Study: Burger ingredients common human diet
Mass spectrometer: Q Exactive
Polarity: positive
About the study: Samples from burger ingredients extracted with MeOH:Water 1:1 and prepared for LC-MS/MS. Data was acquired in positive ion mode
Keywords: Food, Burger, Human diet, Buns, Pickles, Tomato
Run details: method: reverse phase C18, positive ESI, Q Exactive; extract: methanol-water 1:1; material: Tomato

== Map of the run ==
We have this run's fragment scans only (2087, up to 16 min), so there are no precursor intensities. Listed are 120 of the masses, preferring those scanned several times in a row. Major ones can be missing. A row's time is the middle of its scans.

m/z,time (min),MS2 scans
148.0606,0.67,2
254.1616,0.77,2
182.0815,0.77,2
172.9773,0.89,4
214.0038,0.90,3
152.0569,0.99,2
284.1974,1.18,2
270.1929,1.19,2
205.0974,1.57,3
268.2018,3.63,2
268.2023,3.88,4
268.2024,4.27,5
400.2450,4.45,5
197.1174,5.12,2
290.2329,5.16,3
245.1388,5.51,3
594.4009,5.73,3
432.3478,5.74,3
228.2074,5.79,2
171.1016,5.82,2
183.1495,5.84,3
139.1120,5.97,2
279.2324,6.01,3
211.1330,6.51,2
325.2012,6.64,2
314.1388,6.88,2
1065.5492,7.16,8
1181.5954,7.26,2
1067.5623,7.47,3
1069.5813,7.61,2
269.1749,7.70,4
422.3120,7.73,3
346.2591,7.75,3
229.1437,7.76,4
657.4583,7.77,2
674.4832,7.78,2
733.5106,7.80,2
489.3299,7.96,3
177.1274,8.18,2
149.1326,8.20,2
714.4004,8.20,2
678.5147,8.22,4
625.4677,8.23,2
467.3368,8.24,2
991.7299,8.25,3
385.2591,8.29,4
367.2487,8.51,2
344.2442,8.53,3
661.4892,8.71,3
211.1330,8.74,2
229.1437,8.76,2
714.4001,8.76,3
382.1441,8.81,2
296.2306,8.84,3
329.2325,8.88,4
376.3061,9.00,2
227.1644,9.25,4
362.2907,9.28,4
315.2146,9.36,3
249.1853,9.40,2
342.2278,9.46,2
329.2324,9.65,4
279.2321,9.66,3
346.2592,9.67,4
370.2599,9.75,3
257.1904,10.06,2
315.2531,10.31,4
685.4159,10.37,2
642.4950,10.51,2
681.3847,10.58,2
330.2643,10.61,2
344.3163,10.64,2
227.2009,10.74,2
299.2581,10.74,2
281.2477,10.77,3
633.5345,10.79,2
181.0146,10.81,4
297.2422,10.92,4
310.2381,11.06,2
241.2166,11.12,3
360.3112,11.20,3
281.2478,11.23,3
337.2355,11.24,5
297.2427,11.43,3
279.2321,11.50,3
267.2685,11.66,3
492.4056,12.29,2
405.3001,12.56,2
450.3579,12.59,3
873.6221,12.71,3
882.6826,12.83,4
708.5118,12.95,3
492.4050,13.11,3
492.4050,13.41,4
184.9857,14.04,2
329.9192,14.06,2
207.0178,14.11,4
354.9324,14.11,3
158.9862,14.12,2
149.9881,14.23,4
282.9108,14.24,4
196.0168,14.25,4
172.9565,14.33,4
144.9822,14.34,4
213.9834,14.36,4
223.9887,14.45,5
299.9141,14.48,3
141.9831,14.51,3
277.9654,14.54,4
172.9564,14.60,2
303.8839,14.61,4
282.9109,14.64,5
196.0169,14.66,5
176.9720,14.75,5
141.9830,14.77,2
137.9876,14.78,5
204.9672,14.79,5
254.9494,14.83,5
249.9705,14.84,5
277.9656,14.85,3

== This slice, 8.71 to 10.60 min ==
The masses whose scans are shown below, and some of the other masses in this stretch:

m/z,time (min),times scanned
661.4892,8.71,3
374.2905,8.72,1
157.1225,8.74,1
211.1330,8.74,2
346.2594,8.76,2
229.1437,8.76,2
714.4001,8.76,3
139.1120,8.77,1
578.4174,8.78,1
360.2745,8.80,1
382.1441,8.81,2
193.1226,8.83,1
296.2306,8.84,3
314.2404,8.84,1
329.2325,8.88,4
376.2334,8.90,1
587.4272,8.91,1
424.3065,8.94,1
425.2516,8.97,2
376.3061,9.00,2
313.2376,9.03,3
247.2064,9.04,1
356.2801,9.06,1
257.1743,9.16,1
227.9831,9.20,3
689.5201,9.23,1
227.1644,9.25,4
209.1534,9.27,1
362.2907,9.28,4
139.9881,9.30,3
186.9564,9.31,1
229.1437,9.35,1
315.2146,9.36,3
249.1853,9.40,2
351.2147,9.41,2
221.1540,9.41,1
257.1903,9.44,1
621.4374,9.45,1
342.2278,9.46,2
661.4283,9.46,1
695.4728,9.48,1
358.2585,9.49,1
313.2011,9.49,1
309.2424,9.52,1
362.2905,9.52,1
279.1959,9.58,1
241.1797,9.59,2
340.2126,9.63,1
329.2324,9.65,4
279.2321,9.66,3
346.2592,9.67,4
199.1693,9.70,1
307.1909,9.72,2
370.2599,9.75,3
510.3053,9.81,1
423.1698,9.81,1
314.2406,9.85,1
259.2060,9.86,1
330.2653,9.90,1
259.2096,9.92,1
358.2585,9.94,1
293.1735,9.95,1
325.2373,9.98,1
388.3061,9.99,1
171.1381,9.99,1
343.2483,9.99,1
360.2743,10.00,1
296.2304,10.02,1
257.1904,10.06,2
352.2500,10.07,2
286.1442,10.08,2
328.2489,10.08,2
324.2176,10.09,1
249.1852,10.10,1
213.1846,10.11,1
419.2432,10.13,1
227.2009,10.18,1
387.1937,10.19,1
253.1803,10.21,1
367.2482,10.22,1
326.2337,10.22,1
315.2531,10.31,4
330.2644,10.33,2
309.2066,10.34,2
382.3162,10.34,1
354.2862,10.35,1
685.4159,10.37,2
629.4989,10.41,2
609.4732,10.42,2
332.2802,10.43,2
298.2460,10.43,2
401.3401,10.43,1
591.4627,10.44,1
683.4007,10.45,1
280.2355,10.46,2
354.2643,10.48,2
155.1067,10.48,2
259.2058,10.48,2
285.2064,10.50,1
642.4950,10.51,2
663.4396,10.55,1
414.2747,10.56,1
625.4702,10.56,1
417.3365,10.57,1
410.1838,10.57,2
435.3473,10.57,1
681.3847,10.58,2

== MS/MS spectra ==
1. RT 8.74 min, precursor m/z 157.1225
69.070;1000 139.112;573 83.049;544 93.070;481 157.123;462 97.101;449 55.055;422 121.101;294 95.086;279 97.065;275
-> Assigned ions: 139.112 C9H15O+, 83.049 C5H7O+, 69.070 C5H9+. The ion is C9H17O2+.

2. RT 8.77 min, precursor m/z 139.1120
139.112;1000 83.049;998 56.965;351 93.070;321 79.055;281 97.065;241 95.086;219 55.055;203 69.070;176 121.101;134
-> The ion is C9H15O+.

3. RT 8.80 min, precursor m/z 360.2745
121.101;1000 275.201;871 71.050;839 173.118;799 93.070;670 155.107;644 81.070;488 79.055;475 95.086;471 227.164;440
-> The ion is C19H38NO5+.

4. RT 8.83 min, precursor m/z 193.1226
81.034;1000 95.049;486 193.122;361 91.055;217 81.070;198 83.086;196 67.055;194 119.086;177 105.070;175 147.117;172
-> The ion is C12H17O2+.

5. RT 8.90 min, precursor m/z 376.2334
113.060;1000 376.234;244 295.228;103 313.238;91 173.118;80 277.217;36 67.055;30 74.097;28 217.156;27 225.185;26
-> The ion is best explained as C18H34NO7+.

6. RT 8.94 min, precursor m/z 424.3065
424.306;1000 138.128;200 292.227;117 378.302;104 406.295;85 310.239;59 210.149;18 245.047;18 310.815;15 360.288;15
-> The ion is C24H42NO5+.

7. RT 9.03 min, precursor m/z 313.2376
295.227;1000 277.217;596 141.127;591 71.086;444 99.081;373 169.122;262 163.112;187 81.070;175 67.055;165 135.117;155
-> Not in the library, but it fragments like FA 18:2;O offset by +15.9949 = +O. Likely C18H32O4, observed as [M+H]+. Reads as an extra oxygen (hydroxylated or oxidized form). The scaffold is a hypothesis.

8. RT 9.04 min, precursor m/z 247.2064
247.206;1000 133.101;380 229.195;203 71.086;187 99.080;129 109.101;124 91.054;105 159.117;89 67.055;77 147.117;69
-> Assigned ions: 229.195 C17H25+, 133.101 C10H13+, 99.080 C6H11O+, 71.086 C5H11+. The ion is C17H27O+.

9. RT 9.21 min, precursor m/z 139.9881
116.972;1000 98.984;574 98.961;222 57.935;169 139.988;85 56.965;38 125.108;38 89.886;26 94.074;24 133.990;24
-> Reads as inorganic or metal-containing ion.

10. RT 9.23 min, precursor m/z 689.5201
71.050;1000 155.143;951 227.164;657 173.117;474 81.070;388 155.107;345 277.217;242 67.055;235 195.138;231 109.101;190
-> Ion formula probably C38H73O10+.

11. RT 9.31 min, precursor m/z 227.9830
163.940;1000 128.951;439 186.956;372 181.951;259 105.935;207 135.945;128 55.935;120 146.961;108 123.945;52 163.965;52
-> Reads as inorganic or metal-containing ion.

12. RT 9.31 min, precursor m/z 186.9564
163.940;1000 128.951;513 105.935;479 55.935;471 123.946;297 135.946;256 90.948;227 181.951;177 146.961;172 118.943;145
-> Reads as inorganic or metal-containing ion.

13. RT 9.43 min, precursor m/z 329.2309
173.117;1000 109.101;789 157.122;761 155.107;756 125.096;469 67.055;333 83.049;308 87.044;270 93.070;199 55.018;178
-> Fragment formulas: 173.117 C9H17O3+, 157.122 C9H17O2+, 109.101 C8H13+. C18H33O5+; most likely C18H32O5 as [M+H]+. No structure assigned.

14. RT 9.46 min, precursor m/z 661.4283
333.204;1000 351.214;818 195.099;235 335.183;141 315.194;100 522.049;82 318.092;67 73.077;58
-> Candidate ion formulas, none certain: C36H62NaO9+ 0.41. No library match.

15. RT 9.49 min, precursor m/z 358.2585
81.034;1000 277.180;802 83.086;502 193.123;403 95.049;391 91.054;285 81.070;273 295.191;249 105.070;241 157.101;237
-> Ion formula probably C19H36NO5+. This scan alone may not settle the call.
Chance of each structure for C19H32O5 [M+NH4]+: C=C1C2(C)CCC(C)C2(C)CC2(O)OC(OCC)C(O)C12OCC 8%; C=C(C(=O)OCC)C(CCCCCC)C(C)(C(C)=O)C(=O)OCC 3%; something else 89%

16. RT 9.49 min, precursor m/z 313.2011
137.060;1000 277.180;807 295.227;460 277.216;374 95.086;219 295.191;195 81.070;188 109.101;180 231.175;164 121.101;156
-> Precursor loses H2O to 295.191, 2 H2O to 277.180. C17H29O5+; most likely C17H28O5 as [M+H]+. No structure assigned.

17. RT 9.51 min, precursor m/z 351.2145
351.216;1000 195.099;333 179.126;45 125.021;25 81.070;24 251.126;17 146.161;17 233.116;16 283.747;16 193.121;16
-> Peaks explained: 195.099 C9H16NaO3+, 125.021 C4H6NaO3+, 81.070 C6H9+. Ion formula probably C18H32NaO5+.

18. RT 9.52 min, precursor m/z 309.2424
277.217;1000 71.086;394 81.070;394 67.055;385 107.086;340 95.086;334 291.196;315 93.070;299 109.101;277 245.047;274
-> Precursor loses CH4O to 277.217. Tentatively the lipid FA 18:3;O methyl ester (C19H32O3, [M+H]+).

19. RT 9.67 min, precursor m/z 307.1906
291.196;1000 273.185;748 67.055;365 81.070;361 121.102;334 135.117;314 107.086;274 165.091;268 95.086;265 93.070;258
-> Fragments: 165.091 C10H13O2+, 135.117 C10H15+, 107.086 C8H11+, 95.086 C7H11+, 81.070 C6H9+, 67.055 C5H7+. The ion is C18H27O4+.

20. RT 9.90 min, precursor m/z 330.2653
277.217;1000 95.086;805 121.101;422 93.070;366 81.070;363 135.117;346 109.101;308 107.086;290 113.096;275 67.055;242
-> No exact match. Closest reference: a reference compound, CC(CCC1(C)C(C)CCC2(CO)C(CO)=CCCC21)CC(=O)O ([M+NH4]+ 356.2795), shifted by -26.0157 (-C2H2). Ion C18H36NO4+, neutral C18H32O4. The link is tentative.

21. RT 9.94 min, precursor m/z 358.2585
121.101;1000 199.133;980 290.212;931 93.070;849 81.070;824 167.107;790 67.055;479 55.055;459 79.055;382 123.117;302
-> C19H36NO5+; most likely C19H35NO5 as [M+H]+. No structure assigned.

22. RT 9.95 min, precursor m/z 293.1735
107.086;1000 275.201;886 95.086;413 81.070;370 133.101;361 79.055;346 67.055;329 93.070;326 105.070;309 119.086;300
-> Peaks explained: 133.101 C10H13+, 107.086 C8H11+, 95.086 C7H11+, 81.070 C6H9+, 79.055 C6H7+, 67.055 C5H7+. The ion is C17H25O4+.

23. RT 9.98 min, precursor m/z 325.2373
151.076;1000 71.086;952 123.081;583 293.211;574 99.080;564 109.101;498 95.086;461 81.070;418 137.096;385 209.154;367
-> C19H33O4+; most likely C19H32O4 as [M+H]+. No structure assigned.

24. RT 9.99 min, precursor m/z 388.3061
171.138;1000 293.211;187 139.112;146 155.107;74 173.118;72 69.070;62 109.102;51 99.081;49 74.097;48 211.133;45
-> The ion is C21H42NO5+.

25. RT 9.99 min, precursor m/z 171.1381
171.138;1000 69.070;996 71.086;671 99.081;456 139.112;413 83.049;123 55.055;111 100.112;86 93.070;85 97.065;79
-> Peaks explained: 139.112 C9H15O+, 99.081 C6H11O+, 83.049 C5H7O+, 71.086 C5H11+, 69.070 C5H9+, 55.055 C4H7+. The ion is C10H19O2+.

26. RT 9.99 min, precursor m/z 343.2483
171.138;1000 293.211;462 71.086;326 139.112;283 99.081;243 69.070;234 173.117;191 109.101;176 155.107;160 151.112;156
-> The ion is C19H35O5+.

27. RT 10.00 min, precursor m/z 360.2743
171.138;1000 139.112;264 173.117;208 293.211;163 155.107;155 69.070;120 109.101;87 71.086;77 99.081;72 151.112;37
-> C19H38NO5+; most likely C19H34O5 as [M+NH4]+. No structure assigned.

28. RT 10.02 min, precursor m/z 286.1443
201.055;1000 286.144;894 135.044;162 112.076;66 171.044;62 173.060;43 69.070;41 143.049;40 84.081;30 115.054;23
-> Piperine, C17H19NO3, [M+H]+, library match (level 2). SMILES C1Oc2ccc(C=CC=CC(=O)N3CCCCC3)cc2O1

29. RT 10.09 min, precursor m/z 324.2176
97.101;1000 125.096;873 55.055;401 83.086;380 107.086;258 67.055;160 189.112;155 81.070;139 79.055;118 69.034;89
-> Assigned ions: 125.096 C8H13O+, 97.101 C7H13+, 55.055 C4H7+. The ion is C18H30NO4+.

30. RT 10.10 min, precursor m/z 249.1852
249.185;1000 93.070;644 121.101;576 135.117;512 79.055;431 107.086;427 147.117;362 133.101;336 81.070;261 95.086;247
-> Assigned product ions: 135.117 C10H15+, 93.070 C7H9+. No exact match. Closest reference: FA 18:4 ethyl ester ([M+H]+ 305.2475), shifted by -56.0626 (-C4H8). Ion C16H25O2+, neutral C16H24O2. Likely change: C4H8 fewer (shorter chain). The scaffold is a hypothesis.

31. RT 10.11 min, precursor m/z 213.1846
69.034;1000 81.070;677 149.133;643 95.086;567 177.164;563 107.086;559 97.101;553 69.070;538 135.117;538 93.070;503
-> Fragments: 177.164 C13H21+, 149.133 C11H17+, 107.086 C8H11+, 95.086 C7H11+, 81.070 C6H9+, 69.034 C4H5O+. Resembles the [M+H-H2O]+ spectrum of 16-hydroxypalmitic acid (O=C(O)CCCCCCCCCCCCCCCO, m/z 255.2319); the precursor differs by -C3H6. Ion formula C13H25O2+. The scaffold is a hypothesis.

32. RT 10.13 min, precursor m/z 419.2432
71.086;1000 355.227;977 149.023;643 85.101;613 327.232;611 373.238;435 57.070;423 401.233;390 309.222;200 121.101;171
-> The ion is C24H35O6+.

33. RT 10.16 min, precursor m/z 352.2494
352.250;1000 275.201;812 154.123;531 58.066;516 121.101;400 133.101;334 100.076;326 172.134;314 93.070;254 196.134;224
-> Precursor ion composition C20H34NO4+; no structure assigned.

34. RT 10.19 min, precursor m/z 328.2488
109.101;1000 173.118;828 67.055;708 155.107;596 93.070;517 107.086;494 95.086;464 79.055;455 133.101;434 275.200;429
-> The ion is C18H34NO4+.

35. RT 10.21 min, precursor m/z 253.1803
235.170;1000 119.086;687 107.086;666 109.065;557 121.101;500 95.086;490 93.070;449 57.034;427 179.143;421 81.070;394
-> The ion is C15H25O3+.

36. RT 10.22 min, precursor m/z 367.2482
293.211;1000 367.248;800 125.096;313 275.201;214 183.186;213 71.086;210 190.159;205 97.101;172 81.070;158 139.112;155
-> The ion is C21H35O5+.

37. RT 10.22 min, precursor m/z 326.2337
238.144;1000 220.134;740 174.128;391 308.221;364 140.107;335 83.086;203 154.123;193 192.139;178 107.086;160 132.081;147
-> C18H32NO4+; most likely C18H31NO4 as [M+H]+. No structure assigned.

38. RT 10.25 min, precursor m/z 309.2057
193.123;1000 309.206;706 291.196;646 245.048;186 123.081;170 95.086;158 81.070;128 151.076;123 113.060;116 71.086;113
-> Precursor loses H2O to 291.196. Peaks explained: 291.196 C18H27O3+, 193.123 C12H17O2+. Tentatively the lipid FA 18:4;O2 (C18H28O4, [M+H]+).

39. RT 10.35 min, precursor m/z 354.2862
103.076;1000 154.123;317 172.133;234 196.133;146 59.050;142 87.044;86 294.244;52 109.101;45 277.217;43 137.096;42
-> Ion formula probably C17H40NO6+. This scan alone may not settle the call.

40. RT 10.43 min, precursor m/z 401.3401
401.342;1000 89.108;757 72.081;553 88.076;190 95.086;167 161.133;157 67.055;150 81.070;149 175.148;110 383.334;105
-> Fragments with one fitting formula: 161.133 C12H17+, 95.086 C7H11+, 89.108 C4H13N2+, 88.076 C4H10NO+, 72.081 C4H10N+. Formula: undetermined. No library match.

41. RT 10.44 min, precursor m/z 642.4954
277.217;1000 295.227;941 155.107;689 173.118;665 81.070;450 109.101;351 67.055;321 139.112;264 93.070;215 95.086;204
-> Tentatively the lipid FA 18:2;O2 (C18H32O4, [2M+NH4]+). This ion alone may not settle the call.

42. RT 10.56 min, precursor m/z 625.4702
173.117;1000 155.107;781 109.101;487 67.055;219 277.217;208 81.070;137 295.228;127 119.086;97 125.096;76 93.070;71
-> Comes out with scan 41, and the two masses fit one molecule, C18H32O4, as [2M+NH4]+ there and [2M+H]+ here. From this scan alone: Fragments with one fitting formula: 173.117 C9H17O3+, 155.107 C9H15O2+, 109.101 C8H13+, 81.070 C6H9+, 67.055 C5H7+. Formula: undetermined. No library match.

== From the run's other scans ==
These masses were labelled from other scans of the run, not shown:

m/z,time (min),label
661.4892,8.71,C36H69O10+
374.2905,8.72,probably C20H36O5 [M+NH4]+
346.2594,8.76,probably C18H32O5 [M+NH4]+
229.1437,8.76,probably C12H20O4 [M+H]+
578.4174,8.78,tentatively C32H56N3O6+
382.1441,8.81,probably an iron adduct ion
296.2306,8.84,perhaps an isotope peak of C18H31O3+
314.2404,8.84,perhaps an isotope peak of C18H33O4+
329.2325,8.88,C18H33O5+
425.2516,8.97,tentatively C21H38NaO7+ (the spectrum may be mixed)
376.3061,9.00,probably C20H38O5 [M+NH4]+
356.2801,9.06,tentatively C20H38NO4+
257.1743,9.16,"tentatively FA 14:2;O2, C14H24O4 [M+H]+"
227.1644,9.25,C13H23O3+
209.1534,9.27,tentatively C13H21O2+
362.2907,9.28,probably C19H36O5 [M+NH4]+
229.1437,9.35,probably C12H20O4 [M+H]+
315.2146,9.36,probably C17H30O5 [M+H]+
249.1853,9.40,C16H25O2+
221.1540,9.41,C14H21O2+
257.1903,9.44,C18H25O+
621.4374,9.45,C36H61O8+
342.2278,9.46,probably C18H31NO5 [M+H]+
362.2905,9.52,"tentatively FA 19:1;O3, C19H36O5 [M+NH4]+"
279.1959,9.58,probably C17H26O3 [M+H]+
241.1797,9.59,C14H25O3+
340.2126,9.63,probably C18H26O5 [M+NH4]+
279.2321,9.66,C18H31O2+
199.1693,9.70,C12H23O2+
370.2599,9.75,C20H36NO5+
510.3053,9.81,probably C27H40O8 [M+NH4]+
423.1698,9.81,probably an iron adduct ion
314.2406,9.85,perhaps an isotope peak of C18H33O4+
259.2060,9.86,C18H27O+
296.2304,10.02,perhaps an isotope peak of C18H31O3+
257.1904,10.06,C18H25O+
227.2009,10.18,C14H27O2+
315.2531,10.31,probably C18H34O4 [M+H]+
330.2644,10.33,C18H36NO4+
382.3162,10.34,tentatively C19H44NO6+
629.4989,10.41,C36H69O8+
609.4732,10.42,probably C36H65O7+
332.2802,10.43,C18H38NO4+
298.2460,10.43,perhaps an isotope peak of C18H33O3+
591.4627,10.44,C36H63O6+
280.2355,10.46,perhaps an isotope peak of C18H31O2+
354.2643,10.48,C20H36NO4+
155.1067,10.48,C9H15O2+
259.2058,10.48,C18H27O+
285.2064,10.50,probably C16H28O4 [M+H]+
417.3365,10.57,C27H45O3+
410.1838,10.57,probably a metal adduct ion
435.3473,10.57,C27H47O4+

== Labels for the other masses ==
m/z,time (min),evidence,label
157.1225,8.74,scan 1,C9H17O2+
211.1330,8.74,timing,probably [M+H-H2O]+ of the molecule that gives 229.1437 (C12H20O4)
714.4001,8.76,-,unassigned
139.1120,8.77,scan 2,C9H15O+
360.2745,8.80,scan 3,C19H38NO5+
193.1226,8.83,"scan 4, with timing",probably [M+H-2H2O]+ of the molecule that gives 229.1437 (C12H20O4)
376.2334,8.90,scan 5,C18H34NO7+
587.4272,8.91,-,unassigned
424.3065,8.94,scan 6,C24H42NO5+
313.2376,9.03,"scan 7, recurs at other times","probably C18H32O4 [M+H]+ (perhaps background, or a peak's tail)"
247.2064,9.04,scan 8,C17H27O+
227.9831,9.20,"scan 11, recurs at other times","probably an inorganic or metal-containing ion (perhaps background, or a peak's tail)"
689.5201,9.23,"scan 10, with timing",probably [2M+H]+ of the molecule that gives 362.2907 (C19H36O5)
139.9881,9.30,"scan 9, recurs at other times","probably an inorganic or metal-containing ion (perhaps background, or a peak's tail)"
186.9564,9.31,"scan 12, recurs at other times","probably an inorganic or metal-containing ion (perhaps background, or a peak's tail)"
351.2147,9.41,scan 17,tentatively C18H32NaO5+
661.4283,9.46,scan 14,unassigned
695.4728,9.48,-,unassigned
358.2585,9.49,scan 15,tentatively C19H36NO5+
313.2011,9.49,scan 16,probably C17H28O5 [M+H]+
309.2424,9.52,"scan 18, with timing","tentatively FA 18:3;O methyl ester, C19H32O3 [M+H]+, though it may just be [M+H-2H2O]+ of the molecule that gives 362.2905 (tentatively FA 19:1;O3)"
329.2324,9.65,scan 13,probably C18H32O5 [M+H]+
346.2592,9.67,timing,probably [M+NH4]+ of the molecule that gives 329.2324 (C18H32O5)
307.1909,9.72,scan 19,C18H27O4+
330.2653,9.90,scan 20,probably C18H32O4 [M+NH4]+
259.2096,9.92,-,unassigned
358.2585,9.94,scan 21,probably C19H35NO5 [M+H]+
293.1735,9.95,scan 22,C17H25O4+
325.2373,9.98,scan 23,probably C19H32O4 [M+H]+
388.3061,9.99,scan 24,C21H42NO5+
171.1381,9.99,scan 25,C10H19O2+
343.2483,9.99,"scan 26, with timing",probably [M+H]+ of the molecule that gives 360.2743 (C19H34O5)
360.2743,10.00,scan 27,probably C19H34O5 [M+NH4]+
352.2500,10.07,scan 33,C20H34NO4+
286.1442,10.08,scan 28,"putatively Piperine, C17H19NO3 [M+H]+"
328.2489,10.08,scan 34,C18H34NO4+
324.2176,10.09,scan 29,C18H30NO4+
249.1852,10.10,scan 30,probably C16H24O2 [M+H]+
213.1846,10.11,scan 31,C13H25O2+
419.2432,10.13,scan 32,C24H35O6+
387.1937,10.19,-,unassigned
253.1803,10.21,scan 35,C15H25O3+
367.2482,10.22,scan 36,C21H35O5+
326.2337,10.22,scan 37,probably C18H31NO4 [M+H]+
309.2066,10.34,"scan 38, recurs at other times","tentatively FA 18:4;O2, C18H28O4 [M+H]+ (perhaps background, or a peak's tail)"
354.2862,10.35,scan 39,tentatively C17H40NO6+
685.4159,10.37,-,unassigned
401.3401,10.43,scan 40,unassigned
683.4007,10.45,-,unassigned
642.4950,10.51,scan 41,"tentatively FA 18:2;O2, C18H32O4 [2M+NH4]+"
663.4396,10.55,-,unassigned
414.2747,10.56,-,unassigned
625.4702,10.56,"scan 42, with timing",probably [2M+H]+ of the molecule that gives 642.4950 (tentatively FA 18:2;O2)
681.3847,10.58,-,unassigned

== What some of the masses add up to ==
- At 8.76 min, 3 masses probably come from one molecule, C12H20O4: 229.1437 [M+H]+, 211.1330 [M+H-H2O]+ and 193.1226 [M+H-2H2O]+.
- At 9.28 min, 2 masses probably come from one molecule, C19H36O5: 362.2907 [M+NH4]+ and 689.5201 [2M+H]+.
- At 9.65 min, 2 masses probably come from one molecule, C18H32O5: 329.2324 [M+H]+ and 346.2592 [M+NH4]+.
- At 10.00 min, 2 masses probably come from one molecule, C19H34O5: 360.2743 [M+NH4]+ and 343.2483 [M+H]+.
- At 10.51 min, 2 masses probably come from one molecule, tentatively FA 18:2;O2 (C18H32O4): 642.4950 [2M+NH4]+ and 625.4702 [2M+H]+.